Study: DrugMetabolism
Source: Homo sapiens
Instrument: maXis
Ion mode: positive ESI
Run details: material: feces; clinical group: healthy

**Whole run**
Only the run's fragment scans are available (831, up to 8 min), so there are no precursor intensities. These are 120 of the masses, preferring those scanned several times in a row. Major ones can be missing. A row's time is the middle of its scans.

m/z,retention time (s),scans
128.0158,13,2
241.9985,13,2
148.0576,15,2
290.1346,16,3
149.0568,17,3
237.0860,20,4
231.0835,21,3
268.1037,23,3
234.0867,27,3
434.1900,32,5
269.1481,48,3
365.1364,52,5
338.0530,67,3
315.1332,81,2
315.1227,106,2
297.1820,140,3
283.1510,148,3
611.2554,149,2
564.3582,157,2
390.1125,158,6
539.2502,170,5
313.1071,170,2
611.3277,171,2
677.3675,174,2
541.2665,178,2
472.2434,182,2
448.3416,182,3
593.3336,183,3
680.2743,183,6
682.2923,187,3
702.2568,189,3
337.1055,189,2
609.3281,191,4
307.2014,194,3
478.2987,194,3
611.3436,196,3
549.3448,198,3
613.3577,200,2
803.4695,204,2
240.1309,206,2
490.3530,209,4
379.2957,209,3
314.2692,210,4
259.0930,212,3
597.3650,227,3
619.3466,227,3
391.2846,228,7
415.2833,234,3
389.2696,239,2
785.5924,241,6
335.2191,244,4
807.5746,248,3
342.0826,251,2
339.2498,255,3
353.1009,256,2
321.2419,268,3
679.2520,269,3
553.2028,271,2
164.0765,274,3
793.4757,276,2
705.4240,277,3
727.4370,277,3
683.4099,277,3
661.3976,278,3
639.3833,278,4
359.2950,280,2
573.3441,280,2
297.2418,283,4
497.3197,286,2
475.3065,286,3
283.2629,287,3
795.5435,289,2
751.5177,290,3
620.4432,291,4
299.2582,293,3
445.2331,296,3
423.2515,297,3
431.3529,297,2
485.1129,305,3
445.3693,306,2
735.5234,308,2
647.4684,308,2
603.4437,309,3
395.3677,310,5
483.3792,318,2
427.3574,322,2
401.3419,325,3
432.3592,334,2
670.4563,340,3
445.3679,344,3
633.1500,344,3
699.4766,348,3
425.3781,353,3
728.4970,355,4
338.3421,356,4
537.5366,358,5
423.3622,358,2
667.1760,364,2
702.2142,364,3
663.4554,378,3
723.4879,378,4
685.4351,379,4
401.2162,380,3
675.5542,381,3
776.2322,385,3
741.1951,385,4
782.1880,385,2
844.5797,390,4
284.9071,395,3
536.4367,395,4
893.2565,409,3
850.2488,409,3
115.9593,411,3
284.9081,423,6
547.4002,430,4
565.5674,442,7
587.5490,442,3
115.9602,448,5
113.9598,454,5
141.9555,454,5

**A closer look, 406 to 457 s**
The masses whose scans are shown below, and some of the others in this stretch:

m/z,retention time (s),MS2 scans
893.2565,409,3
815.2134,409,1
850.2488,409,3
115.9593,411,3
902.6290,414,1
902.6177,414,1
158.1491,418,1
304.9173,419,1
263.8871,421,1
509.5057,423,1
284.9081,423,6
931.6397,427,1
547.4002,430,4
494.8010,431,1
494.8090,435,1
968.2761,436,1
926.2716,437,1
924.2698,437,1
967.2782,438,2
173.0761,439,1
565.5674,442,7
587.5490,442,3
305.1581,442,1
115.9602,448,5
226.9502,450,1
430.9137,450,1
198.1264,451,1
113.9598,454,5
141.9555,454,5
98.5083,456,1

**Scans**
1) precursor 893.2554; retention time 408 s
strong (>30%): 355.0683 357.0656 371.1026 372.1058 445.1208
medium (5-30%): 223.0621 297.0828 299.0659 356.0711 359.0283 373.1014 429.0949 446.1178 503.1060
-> Likely siloxane background ion. A better scan would help confirm this. Estimated probability 0.93.

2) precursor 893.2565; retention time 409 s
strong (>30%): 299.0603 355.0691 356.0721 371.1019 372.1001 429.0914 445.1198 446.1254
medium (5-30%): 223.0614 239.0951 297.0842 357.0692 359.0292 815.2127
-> Likely siloxane background ion. A better scan would help confirm this. Estimated probability 0.93.

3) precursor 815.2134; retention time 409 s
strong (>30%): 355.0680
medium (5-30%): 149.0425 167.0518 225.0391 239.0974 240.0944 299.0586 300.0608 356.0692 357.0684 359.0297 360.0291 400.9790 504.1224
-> Likely siloxane background ion. Estimated probability 0.95.

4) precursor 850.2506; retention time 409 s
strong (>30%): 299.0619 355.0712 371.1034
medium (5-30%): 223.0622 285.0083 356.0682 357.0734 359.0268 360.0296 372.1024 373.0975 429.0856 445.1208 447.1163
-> Likely siloxane background ion. A better scan would help confirm this. Estimated probability 0.93.

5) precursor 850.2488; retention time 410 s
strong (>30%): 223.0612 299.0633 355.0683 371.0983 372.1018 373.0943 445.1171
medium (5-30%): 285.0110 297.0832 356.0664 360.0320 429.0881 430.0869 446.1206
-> Likely siloxane background ion. A better scan would help confirm this. Estimated probability 0.93.

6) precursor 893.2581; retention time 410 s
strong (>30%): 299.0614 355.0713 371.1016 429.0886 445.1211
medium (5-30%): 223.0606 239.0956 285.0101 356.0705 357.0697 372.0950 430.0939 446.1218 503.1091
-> Likely siloxane background ion. A better scan would help confirm this. Estimated probability 0.93.

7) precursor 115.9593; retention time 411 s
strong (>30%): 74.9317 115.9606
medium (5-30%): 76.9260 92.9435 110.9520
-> Likely inorganic or metal-containing ion. Estimated probability 0.80.

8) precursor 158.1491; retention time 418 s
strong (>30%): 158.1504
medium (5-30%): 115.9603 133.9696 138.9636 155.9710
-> Likely inorganic or metal-containing ion. A better scan would help confirm this. Estimated probability 0.73.

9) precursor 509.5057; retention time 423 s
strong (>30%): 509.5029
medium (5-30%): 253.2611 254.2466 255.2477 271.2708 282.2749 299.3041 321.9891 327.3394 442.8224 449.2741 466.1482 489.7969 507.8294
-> Composition C32H65N2O2+; not identified further. A better scan would help confirm this.

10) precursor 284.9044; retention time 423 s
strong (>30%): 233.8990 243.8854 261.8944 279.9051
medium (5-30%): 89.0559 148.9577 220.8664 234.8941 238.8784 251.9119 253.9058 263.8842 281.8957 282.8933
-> Likely inorganic or metal-containing ion. Estimated probability 0.80.

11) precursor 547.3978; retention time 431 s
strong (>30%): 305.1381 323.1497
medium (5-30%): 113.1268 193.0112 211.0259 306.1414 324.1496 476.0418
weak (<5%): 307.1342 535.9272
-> Likely formula C33H54O6 ([M+H]+, ion C33H55O6+). A better scan would help confirm this. Estimated probability 0.85.
Ranked candidates for C33H54O6 [M+H]+:
Tris(2-ethylhexyl)trimellitate, CCCCC(CC)COC(=O)c1ccc(C(=O)OCC(CC)CCCC)c(C(=O)OCC(CC)CCCC)c1 (0.19)
trioctyl benzene-1,2,4-tricarboxylate, CCCCCCCCOC(=O)c1ccc(C(=O)OCCCCCCCC)c(C(=O)OCCCCCCCC)c1 (0.16)
CCCCCC(C)COC(=O)c1ccc(C(=O)OCCC(C)CCCC)c(C(=O)OCCCCC(C)CC)c1 (0.05)
tris(2-methylheptyl) benzene-1,2,4-tricarboxylate, CCCCCC(C)COC(=O)c1ccc(C(=O)OCC(C)CCCCC)c(C(=O)OCC(C)CCCCC)c1 (0.04)
none of these (0.56)
Peaks:
323.1497 C17H23O6+
305.1381 C17H21O5+
193.0112 C9H5O5+

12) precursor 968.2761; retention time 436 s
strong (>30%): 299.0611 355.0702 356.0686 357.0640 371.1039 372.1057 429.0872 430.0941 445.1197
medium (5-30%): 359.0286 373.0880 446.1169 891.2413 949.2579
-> Likely siloxane background ion. Estimated probability 0.95.

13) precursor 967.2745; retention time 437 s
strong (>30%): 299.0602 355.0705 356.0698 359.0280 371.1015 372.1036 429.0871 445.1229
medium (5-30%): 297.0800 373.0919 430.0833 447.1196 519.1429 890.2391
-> Likely siloxane background ion. Estimated probability 0.95.

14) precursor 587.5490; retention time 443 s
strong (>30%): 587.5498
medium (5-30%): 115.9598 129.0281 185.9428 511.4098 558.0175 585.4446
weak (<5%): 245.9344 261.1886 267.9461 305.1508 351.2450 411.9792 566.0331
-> Composition C36H72N2NaO2+; not identified further. Another ion of the same compound would help confirm this.

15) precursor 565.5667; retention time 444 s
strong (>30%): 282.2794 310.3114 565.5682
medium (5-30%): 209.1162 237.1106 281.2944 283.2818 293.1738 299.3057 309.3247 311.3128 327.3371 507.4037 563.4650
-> [M+H]+ of C36H72N2O2; probably N-[2-(hexadecanoylamino)ethyl]octadecanamide, CCCCCCCCCCCCCCCCCC(=O)NCCNC(=O)CCCCCCCCCCCCCCC or a near isomer. Estimated probability 0.74. Likely class: Fatty Acyls.
Peaks:
565.5682 C36H73N2O2+ (precursor)
327.3371 C20H43N2O+
310.3114 C20H40NO+
309.3247 C20H41N2+
299.3057 C18H39N2O+
282.2794 C18H36NO+
281.2944 C18H37N2+

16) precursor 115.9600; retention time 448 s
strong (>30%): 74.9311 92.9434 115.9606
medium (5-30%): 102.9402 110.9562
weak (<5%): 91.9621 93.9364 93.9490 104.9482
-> Likely inorganic or metal-containing ion. Estimated probability 0.80.

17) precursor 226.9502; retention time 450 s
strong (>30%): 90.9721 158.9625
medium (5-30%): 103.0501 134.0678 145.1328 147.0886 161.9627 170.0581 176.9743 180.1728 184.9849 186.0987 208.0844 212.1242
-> Likely salt cluster ion. A better scan would help confirm this. Estimated probability 0.95.

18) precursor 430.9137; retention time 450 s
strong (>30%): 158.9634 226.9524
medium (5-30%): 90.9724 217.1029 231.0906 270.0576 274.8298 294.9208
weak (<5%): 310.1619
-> Likely salt cluster ion. Estimated probability 0.80.

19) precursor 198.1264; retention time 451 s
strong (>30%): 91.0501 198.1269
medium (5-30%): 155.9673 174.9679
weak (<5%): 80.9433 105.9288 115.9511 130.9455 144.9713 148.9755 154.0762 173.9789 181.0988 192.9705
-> Composition C14H16N+; not identified further. A better scan would help confirm this.

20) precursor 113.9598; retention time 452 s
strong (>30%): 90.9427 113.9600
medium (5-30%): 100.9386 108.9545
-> Likely inorganic or metal-containing ion. Estimated probability 0.80.

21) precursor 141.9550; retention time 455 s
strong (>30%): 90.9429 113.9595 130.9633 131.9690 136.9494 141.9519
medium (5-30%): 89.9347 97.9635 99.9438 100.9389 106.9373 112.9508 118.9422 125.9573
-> Likely inorganic or metal-containing ion. Estimated probability 0.80.

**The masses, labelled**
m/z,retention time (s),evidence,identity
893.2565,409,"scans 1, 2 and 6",probably a siloxane background ion
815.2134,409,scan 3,probably a siloxane background ion
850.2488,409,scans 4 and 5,probably a siloxane background ion
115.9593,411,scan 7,probably an inorganic or metal-containing ion
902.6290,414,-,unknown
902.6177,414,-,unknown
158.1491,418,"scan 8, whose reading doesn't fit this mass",unknown
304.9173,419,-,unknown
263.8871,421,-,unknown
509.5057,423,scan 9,probably C32H65N2O2+
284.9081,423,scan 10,probably an inorganic or metal-containing ion
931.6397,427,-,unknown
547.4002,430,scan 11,probably C33H54O6 [M+H]+
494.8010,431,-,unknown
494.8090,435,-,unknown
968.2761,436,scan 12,probably a siloxane background ion
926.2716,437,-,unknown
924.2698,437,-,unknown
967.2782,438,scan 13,probably a siloxane background ion
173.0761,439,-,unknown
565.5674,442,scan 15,"likely N-[2-(hexadecanoylamino)ethyl]octadecanamide or an isomer, C36H72N2O2 [M+H]+, usually a lab contaminant"
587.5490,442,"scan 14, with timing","probably [M+Na]+ of the molecule that gives 565.5674 (likely N-[2-(hexadecanoylamino)ethyl]octadecanamide or an isomer), usually a lab contaminant"
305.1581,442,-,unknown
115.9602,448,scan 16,probably an inorganic or metal-containing ion
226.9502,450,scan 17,probably a salt cluster ion
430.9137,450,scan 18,probably a salt cluster ion
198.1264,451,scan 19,probably C14H16N+
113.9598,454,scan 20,probably an inorganic or metal-containing ion
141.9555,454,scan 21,probably an inorganic or metal-containing ion
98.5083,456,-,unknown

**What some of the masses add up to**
- At 442 s, 2 masses probably come from one molecule, likely N-[2-(hexadecanoylamino)ethyl]octadecanamide or an isomer (C36H72N2O2), usually a lab contaminant: 565.5674 [M+H]+ and 587.5490 [M+Na]+.